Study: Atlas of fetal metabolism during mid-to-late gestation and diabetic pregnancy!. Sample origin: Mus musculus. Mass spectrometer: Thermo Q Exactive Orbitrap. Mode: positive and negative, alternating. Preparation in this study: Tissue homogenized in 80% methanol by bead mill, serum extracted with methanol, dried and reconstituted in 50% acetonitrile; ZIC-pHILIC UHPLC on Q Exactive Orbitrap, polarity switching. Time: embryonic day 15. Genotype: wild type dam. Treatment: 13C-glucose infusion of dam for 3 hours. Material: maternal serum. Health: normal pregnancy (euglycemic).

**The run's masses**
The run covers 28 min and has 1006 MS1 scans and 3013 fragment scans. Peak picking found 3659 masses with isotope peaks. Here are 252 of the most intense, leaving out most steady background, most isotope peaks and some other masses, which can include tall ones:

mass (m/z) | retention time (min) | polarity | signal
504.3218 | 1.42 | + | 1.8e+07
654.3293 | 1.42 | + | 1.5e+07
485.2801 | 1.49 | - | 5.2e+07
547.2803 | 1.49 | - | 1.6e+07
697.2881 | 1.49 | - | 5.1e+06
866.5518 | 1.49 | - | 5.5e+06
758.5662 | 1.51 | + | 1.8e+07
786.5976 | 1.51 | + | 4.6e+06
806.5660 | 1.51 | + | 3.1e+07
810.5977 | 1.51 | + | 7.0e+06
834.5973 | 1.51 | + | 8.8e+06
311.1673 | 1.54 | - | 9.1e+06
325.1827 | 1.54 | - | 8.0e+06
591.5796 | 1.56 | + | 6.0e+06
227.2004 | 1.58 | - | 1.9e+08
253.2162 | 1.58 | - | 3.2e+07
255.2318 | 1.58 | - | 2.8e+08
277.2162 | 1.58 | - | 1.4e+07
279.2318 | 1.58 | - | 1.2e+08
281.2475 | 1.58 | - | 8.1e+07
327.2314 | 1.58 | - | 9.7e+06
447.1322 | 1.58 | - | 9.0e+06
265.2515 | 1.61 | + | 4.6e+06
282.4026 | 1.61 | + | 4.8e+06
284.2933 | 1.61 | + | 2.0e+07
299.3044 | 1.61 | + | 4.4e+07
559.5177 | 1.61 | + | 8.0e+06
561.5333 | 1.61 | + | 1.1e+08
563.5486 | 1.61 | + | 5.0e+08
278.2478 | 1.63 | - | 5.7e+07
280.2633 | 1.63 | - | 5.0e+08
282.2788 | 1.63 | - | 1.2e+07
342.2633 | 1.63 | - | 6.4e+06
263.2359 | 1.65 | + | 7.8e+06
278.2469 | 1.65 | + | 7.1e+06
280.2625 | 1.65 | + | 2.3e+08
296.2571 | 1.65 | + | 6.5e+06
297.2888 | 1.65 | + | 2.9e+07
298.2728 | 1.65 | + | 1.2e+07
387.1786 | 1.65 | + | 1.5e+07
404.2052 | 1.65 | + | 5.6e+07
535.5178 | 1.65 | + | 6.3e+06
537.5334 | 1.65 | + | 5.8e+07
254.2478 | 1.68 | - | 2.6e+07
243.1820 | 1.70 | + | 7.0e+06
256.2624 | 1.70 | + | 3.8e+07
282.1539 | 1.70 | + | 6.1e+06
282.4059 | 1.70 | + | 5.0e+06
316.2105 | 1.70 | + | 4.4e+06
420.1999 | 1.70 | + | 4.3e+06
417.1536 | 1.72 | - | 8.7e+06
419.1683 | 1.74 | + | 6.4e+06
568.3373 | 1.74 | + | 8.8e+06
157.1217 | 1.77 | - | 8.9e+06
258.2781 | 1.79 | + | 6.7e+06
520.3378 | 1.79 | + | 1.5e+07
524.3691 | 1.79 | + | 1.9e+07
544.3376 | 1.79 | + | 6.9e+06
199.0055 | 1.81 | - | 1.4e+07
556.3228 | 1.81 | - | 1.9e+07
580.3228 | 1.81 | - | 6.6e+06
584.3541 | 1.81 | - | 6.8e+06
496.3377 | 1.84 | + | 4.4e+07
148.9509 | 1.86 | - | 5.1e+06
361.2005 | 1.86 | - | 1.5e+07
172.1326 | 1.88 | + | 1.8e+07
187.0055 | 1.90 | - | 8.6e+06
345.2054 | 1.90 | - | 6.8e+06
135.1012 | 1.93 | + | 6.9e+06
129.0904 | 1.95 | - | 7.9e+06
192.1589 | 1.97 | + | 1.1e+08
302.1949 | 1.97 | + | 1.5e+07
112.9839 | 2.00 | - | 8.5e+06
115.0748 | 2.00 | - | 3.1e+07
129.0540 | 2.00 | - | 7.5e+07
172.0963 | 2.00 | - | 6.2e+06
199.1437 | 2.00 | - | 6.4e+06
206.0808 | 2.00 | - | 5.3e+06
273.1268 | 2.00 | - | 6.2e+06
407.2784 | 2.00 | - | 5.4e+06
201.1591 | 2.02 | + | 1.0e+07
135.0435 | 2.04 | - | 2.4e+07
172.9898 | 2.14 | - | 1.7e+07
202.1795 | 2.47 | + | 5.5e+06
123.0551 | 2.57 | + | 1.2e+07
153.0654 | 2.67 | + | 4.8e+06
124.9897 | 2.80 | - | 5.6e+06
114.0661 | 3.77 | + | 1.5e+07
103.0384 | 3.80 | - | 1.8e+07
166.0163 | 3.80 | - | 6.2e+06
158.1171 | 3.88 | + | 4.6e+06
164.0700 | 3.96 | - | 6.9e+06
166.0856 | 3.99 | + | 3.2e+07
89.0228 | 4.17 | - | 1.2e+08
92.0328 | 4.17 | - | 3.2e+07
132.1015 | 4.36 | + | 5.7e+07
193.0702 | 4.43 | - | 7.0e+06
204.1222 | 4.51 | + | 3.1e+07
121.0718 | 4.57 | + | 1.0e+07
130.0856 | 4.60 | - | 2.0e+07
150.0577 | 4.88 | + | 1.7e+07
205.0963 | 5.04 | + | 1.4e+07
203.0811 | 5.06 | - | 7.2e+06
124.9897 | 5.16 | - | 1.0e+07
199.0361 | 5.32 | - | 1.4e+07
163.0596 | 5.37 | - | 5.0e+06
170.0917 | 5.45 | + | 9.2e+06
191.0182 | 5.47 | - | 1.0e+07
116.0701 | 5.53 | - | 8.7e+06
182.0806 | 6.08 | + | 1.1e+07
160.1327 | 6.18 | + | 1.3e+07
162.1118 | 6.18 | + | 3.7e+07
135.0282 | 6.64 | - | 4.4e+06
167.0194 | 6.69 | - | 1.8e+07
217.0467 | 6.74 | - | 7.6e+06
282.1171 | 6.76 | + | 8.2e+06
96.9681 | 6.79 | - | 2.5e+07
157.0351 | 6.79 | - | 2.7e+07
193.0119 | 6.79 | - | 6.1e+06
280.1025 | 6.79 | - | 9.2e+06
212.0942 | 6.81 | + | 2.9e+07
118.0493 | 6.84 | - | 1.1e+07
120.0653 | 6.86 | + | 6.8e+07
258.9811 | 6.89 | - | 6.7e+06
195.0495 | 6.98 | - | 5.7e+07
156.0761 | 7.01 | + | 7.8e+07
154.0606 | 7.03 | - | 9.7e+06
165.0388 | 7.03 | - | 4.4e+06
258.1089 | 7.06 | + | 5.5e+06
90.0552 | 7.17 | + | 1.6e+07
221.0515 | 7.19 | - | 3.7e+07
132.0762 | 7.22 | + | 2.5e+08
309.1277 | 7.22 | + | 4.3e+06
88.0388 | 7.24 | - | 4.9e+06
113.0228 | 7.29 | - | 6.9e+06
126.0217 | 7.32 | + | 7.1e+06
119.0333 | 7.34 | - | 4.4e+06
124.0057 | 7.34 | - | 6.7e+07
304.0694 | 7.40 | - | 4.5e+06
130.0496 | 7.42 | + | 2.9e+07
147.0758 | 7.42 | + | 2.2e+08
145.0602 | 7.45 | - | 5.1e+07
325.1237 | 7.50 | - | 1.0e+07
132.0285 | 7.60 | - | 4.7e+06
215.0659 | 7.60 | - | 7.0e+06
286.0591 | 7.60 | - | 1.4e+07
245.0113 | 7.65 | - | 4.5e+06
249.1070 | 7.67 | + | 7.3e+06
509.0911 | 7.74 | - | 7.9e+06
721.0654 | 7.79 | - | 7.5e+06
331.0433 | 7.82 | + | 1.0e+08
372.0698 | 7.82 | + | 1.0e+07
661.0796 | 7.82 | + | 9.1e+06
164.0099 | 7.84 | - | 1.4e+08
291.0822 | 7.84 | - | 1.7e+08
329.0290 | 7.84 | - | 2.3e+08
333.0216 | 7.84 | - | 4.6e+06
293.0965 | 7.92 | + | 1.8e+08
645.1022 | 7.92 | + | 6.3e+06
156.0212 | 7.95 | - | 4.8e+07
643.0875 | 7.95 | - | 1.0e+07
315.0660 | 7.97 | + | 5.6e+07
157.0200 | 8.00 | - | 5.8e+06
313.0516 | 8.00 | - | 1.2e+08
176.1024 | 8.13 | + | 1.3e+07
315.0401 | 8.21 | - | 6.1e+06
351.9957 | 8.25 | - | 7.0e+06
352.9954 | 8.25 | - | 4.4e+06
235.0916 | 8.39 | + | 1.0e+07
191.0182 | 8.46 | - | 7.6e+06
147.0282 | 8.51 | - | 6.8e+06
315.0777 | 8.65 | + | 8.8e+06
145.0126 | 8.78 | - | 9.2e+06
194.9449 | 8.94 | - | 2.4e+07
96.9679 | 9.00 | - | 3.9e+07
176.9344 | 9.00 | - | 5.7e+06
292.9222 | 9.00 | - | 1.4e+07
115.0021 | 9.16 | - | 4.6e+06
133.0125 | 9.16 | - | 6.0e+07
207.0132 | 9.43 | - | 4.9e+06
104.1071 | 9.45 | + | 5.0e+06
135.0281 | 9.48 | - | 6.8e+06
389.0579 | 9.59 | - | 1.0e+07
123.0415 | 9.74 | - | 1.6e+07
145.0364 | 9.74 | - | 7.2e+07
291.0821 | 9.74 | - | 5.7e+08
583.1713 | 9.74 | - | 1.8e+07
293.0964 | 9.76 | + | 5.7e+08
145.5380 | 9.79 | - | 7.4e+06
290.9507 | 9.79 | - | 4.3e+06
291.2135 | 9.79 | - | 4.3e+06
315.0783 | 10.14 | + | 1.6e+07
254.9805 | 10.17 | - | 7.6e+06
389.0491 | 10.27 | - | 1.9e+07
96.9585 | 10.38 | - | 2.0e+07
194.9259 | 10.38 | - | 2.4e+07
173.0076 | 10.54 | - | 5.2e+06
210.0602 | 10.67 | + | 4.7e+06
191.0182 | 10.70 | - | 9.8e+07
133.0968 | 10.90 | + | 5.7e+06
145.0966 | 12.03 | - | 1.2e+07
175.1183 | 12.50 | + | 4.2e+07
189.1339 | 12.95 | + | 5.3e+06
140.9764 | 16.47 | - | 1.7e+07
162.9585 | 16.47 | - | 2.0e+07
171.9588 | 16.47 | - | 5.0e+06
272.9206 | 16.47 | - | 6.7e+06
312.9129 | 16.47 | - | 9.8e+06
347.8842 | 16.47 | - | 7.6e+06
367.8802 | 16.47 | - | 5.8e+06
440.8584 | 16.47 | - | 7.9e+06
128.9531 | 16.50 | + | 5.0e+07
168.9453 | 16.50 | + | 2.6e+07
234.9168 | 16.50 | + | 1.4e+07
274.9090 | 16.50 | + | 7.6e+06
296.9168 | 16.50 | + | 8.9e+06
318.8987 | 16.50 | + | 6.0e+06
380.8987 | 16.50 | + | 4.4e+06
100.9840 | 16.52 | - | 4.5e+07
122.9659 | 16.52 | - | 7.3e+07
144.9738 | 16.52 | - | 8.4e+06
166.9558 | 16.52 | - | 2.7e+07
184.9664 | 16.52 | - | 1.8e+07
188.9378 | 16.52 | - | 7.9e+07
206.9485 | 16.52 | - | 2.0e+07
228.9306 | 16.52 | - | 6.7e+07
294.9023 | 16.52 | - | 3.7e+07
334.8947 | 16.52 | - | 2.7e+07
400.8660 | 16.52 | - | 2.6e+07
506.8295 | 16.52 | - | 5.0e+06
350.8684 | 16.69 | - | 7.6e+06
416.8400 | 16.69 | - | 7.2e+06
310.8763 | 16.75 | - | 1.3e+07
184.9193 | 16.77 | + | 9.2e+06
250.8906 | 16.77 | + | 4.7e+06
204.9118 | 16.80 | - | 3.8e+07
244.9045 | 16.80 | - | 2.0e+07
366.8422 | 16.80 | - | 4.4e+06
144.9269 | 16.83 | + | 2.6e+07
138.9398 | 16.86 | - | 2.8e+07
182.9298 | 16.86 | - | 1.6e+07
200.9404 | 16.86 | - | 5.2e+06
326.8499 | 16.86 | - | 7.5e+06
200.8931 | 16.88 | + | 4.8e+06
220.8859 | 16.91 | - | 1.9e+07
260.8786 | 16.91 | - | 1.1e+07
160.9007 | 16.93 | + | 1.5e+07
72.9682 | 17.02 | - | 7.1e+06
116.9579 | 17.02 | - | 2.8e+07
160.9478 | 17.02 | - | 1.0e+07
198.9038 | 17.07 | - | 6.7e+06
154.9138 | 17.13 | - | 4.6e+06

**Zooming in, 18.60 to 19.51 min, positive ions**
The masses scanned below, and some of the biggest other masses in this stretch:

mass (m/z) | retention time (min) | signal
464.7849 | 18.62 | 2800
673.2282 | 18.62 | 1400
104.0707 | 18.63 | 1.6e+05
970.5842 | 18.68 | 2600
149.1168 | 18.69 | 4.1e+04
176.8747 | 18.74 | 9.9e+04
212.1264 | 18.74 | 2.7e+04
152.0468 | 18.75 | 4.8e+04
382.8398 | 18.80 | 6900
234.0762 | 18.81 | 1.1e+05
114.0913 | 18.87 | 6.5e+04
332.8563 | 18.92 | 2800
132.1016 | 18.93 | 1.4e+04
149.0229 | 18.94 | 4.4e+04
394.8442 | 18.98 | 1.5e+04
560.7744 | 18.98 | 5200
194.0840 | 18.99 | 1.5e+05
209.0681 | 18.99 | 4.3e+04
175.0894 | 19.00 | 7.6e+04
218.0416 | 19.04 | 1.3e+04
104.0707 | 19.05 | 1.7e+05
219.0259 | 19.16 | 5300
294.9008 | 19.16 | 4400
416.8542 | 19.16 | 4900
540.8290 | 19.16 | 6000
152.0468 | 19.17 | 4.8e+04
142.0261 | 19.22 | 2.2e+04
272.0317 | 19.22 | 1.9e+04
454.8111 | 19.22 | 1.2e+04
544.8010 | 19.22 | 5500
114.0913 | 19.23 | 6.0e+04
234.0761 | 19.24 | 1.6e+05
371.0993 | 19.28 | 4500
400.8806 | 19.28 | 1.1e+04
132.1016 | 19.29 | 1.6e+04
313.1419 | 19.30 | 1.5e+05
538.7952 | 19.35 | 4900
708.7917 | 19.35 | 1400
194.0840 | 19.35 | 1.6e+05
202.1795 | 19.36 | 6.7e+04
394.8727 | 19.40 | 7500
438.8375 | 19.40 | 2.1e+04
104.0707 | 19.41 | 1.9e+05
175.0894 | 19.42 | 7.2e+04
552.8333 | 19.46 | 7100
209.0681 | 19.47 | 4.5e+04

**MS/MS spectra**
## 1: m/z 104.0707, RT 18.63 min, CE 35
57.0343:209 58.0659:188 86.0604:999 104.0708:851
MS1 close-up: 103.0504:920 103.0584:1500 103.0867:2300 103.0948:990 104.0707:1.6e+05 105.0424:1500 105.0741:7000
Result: [M+H]+ of C4H9NO2; best candidate, uncertain: 3-aminoisobutanoic acid, CC(CN)C(=O)O.
Ranked candidates for C4H9NO2 [M+H]+:
3-aminoisobutanoic acid, CC(CN)C(=O)O: 62%
not listed: 38%
Peak assignments:
57.0343 C3H5O+
58.0659 C3H8N+
86.0604 C4H8NO+
104.0708 C4H10NO2+ (precursor)

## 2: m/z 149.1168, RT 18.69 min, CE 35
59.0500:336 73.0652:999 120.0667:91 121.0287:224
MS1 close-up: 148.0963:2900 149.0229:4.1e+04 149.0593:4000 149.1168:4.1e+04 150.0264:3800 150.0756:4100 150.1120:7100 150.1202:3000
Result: Composition C7H17O3+; not identified further. This scan alone may not settle the call. The spectrum may be mixed.
Peak assignments:
59.0500 C3H7O+
73.0652 C4H9O+

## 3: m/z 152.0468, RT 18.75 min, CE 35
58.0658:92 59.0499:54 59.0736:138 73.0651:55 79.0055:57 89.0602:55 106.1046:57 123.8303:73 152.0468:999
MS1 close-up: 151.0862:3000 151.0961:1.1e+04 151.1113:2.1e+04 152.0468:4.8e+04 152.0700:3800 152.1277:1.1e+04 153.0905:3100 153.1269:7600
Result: Likely formula C6H11NO ([M+K]+, ion C6H11KNO+). This ion alone may not settle the call.
Peak assignments:
58.0658 C3H8N+
59.0499 C3H7O+
73.0651 C4H9O+
152.0468 C6H11KNO+ (precursor)

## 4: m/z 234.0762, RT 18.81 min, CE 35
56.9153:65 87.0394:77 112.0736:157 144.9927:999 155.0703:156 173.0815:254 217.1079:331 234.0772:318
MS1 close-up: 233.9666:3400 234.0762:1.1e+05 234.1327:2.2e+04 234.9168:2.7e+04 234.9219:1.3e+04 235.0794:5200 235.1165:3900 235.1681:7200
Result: [M+Na]+ of C7H17NO4S; best candidate, uncertain: C[N+](C)(CCO)CCCS(=O)(=O)[O-]. Likely class: Organic sulfonic acids and derivatives.
Ranked candidates for C7H17NO4S [M+Na]+:
C[N+](C)(CCO)CCCS(=O)(=O)[O-]: 59%
not listed: 41%
Peak assignments:
112.0736 C4H11NNaO+
144.9927 C3H6NaO3S+
234.0772 C7H17NNaO4S+ (precursor)

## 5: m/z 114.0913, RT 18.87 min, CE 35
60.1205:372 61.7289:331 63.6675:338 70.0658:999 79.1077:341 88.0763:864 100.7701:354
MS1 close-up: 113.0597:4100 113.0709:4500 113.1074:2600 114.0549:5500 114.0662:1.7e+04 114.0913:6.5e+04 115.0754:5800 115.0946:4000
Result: Tentative composition C6H12NO+.
Ranked candidates for C6H11NO [M+H]+:
2,4,5-trimethyl-2,5-dihydro-1,3-oxazole, CC1=NC(C)OC1C: 26%
not listed: 74%
Peak assignments:
70.0658 C4H8N+
88.0763 C4H10NO+

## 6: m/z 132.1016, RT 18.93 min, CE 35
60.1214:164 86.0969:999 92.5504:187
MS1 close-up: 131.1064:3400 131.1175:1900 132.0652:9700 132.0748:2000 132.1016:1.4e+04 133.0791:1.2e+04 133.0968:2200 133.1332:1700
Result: Likely formula C6H13NO2 ([M+H]+, ion C6H14NO2+). Likely class: Carboxylic acids and derivatives. This scan alone may not settle the call.
Ranked candidates for C6H13NO2 [M+H]+:
Isoleucine, CCC(C)C(N)C(=O)O: 40%
Leucine, CC(C)CC(N)C(=O)O: 11%
Norleucine, CCCCC(N)C(=O)O: 4%
not listed: 45%
Peak assignments:
86.0969 C5H12N+

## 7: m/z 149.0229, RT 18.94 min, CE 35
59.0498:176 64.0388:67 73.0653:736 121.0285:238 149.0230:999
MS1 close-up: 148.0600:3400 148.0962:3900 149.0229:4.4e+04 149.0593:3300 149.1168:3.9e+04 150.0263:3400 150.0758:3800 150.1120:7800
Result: Composition C8H5O3+; not identified further. This scan alone may not settle the call. The spectrum may be mixed.

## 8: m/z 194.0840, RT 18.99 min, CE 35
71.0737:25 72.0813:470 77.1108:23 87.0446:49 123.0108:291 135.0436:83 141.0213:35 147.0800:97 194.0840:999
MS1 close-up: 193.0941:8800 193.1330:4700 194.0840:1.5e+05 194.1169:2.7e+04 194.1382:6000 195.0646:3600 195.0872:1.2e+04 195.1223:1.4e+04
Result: Tentative composition C7H16NO3S+.
Peak assignments:
72.0813 C4H10N+
87.0446 C4H7O2+
123.0108 C3H7O3S+
194.0840 C7H16NO3S+ (precursor)

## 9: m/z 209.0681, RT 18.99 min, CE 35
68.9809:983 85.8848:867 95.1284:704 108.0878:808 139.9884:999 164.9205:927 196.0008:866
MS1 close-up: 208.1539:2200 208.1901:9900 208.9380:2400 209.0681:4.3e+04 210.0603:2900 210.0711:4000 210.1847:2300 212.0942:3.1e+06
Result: Tentative composition C8H14KN2O2+. This ion alone may not settle the call. Much of the strong signal is not assigned to this ion.

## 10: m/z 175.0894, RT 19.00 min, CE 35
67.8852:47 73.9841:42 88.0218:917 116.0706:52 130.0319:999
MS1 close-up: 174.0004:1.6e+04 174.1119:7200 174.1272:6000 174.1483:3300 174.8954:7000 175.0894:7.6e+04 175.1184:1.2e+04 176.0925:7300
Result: [M+H]+ of C7H14N2OS; best candidate, uncertain: N,N-dimethylmorpholine-4-carbothioamide, CN(C)C(=S)N1CCOCC1.
Ranked candidates for C7H14N2OS [M+H]+:
N,N-dimethylmorpholine-4-carbothioamide, CN(C)C(=S)N1CCOCC1: 59%
not listed: 41%
Peak assignments:
88.0218 C3H6NS+
130.0319 C5H8NOS+

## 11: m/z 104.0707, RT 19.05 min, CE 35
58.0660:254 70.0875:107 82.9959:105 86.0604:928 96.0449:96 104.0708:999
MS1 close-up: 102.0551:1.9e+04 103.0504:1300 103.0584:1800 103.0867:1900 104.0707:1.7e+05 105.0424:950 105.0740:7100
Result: Likely formula C4H9NO2 ([M+H]+, ion C4H10NO2+). This scan alone may not settle the call.
Ranked candidates for C4H9NO2 [M+H]+:
3-aminoisobutanoic acid, CC(CN)C(=O)O: 29%
3-Aminobutanoic acid, CC(N)CC(=O)O: 3%
3-amino-1-hydroxybutan-2-one, CC(N)C(=O)CO: 3%
not listed: 65%
Peak assignments:
58.0660 C3H8N+
86.0604 C4H8NO+
104.0708 C4H10NO2+ (precursor)

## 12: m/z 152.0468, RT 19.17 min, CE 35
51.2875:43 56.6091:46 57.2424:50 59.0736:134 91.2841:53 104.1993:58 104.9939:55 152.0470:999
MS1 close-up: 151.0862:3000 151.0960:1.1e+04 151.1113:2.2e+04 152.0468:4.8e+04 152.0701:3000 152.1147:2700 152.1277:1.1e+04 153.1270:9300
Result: Tentative composition C6H11KNO+. This ion alone may not settle the call.

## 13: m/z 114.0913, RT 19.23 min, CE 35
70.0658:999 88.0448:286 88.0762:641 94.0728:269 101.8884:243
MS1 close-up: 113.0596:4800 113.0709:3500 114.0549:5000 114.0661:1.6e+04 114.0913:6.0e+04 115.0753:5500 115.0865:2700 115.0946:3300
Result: Tentative composition C6H12NO+.
Ranked candidates for C6H11NO [M+H]+:
2,4,5-trimethyl-2,5-dihydro-1,3-oxazole, CC1=NC(C)OC1C: 24%
not listed: 76%
Peak assignments:
70.0658 C4H8N+
88.0762 C4H10NO+

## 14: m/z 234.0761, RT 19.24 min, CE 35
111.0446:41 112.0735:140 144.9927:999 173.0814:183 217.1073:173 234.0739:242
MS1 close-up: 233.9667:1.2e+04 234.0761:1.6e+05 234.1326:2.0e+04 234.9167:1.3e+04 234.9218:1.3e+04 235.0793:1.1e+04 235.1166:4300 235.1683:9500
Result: [M+Na]+ of C7H17NO4S; best candidate, uncertain: C[N+](C)(CCO)CCCS(=O)(=O)[O-]. Likely class: Organic sulfonic acids and derivatives.
Ranked candidates for C7H17NO4S [M+Na]+:
C[N+](C)(CCO)CCCS(=O)(=O)[O-]: 59%
not listed: 41%
Peak assignments:
111.0446 C6H7O2+
112.0735 C4H11NNaO+
144.9927 C3H6NaO3S+

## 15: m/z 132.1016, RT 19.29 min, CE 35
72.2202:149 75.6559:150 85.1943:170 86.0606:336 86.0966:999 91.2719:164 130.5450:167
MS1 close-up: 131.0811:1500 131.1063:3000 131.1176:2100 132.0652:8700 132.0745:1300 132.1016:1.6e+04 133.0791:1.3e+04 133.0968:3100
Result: Likely formula C6H13NO2 ([M+H]+, ion C6H14NO2+). Likely class: Carboxylic acids and derivatives.
Ranked candidates for C6H13NO2 [M+H]+:
Leucine, CC(C)CC(N)C(=O)O: 24%
Isoleucine, CCC(C)C(N)C(=O)O: 6%
not listed: 70%
Peak assignments:
86.0606 C4H8NO+
86.0966 C5H12N+

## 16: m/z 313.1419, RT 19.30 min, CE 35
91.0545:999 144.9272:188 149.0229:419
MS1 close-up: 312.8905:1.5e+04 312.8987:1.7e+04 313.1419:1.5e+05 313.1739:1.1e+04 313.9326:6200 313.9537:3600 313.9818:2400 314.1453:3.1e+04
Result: Likely Benzyl butyl phthalate, CCCCOC(=O)c1ccccc1C(=O)OCc1ccccc1 or a close isomer (C19H20O4, [M+H]+). Likely class: Benzene and substituted derivatives.
Peak assignments:
91.0545 C7H7+
149.0229 C8H5O3+

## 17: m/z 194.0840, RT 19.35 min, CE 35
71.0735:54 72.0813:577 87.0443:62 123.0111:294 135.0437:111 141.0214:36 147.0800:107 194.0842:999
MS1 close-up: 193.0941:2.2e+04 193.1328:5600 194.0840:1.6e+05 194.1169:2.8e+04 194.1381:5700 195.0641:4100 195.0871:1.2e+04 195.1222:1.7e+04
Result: Tentative composition C7H16NO3S+.
Peak assignments:
72.0813 C4H10N+
87.0443 C4H7O2+
123.0111 C3H7O3S+
194.0842 C7H16NO3S+ (precursor)

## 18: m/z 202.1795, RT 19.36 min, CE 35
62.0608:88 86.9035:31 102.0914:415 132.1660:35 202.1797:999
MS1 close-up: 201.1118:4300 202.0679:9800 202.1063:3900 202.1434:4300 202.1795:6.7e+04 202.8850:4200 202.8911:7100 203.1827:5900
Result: [M+H]+ of C11H23NO2, probably 4-Hydroxy-1-(2-hydroxyethyl)-2,2,6,6-tetramethylpiperidine, CC1(C)CC(O)CC(C)(C)N1CCO.
Ranked candidates for C11H23NO2 [M+H]+:
4-Hydroxy-1-(2-hydroxyethyl)-2,2,6,6-tetramethylpiperidine, CC1(C)CC(O)CC(C)(C)N1CCO: 77%
1-(methoxymethyl)-2,2,6,6-tetramethylpiperidin-4-ol, COCN1C(C)(C)CC(O)CC1(C)C: 3%
not listed: 20%
Peak assignments:
62.0608 C2H8NO+
102.0914 C5H12NO+
202.1797 C11H24NO2+ (precursor)

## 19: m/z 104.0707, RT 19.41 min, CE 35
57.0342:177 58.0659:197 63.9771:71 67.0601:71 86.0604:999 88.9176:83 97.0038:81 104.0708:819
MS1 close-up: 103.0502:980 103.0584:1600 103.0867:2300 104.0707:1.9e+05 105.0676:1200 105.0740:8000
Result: [M+H]+ of C4H9NO2; best candidate, uncertain: 3-aminoisobutanoic acid, CC(CN)C(=O)O.
Ranked candidates for C4H9NO2 [M+H]+:
3-aminoisobutanoic acid, CC(CN)C(=O)O: 62%
not listed: 38%
Peak assignments:
57.0342 C3H5O+
58.0659 C3H8N+
86.0604 C4H8NO+
104.0708 C4H10NO2+ (precursor)

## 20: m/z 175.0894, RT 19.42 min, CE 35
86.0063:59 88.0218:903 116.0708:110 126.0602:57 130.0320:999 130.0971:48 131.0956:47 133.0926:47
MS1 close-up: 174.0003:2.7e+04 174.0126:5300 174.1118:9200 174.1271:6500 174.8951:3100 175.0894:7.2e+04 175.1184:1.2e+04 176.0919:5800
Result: [M+H]+ of C7H14N2OS; best candidate, uncertain: N,N-dimethylmorpholine-4-carbothioamide, CN(C)C(=S)N1CCOCC1.
Ranked candidates for C7H14N2OS [M+H]+:
N,N-dimethylmorpholine-4-carbothioamide, CN(C)C(=S)N1CCOCC1: 58%
not listed: 42%
Peak assignments:
86.0063 C3H4NS+
88.0218 C3H6NS+
130.0320 C5H8NOS+

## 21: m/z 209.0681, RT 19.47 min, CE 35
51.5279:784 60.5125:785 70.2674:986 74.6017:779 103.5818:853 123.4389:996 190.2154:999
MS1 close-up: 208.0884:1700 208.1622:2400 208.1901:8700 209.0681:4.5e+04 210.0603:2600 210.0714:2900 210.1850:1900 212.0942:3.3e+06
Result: Tentative composition C8H14KN2O2+. This ion alone may not settle the call. Much of the strong signal is not assigned to this ion.

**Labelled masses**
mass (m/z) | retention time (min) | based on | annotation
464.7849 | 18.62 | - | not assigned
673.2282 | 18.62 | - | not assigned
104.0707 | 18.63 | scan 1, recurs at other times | tentatively 3-aminoisobutanoic acid, C4H9NO2 [M+H]+ (perhaps background, or a peak's tail)
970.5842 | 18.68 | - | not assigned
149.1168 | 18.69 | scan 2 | probably C7H17O3+ (the spectrum may be mixed)
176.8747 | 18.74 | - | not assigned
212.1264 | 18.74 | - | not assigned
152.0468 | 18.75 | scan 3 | probably C6H11NO [M+K]+
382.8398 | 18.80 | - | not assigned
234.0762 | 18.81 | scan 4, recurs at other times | tentatively C[N+](C)(CCO)CCCS(=O)(=O)[O-], C7H17NO4S [M+Na]+, usually a lab contaminant (perhaps background, or a peak's tail)
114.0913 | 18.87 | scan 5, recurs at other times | tentatively C6H12NO+ (perhaps background, or a peak's tail)
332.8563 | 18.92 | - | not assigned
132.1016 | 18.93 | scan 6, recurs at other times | probably C6H13NO2 [M+H]+ (perhaps background, or a peak's tail)
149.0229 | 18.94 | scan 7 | probably C8H5O3+ (the spectrum may be mixed)
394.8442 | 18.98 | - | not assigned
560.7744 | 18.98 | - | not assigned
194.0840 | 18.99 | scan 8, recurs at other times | tentatively C7H16NO3S+ (perhaps background, or a peak's tail)
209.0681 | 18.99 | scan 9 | tentatively C8H14KN2O2+ (the spectrum may be mixed)
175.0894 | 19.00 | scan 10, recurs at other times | tentatively N,N-dimethylmorpholine-4-carbothioamide, C7H14N2OS [M+H]+ (perhaps background, or a peak's tail)
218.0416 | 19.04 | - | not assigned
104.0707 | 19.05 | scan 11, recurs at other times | probably C4H9NO2 [M+H]+ (perhaps background, or a peak's tail)
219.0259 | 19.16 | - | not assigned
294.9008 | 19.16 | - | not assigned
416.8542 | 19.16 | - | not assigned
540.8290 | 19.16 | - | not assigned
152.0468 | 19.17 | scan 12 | tentatively C6H11KNO+
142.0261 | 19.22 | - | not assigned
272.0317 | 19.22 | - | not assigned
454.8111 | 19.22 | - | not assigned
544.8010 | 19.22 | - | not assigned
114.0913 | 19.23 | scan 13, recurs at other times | tentatively C6H12NO+ (perhaps background, or a peak's tail)
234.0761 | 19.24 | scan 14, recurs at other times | tentatively C[N+](C)(CCO)CCCS(=O)(=O)[O-], C7H17NO4S [M+Na]+, usually a lab contaminant (perhaps background, or a peak's tail)
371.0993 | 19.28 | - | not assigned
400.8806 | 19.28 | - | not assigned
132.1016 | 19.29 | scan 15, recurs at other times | probably C6H13NO2 [M+H]+ (perhaps background, or a peak's tail)
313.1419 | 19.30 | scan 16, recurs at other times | likely Benzyl butyl phthalate or an isomer, C19H20O4 [M+H]+, usually a lab contaminant (perhaps background, or a peak's tail)
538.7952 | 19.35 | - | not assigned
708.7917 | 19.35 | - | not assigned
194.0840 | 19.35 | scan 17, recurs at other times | tentatively C7H16NO3S+ (perhaps background, or a peak's tail)
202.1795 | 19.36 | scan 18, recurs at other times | likely 4-Hydroxy-1-(2-hydroxyethyl)-2,2,6,6-tetramethylpiperidine, C11H23NO2 [M+H]+, usually a lab contaminant (perhaps background, or a peak's tail)
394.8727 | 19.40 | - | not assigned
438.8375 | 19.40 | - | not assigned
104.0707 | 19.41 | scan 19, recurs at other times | tentatively 3-aminoisobutanoic acid, C4H9NO2 [M+H]+ (perhaps background, or a peak's tail)
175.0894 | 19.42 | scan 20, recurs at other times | tentatively N,N-dimethylmorpholine-4-carbothioamide, C7H14N2OS [M+H]+ (perhaps background, or a peak's tail)
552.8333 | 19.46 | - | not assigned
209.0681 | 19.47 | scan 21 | tentatively C8H14KN2O2+ (the spectrum may be mixed)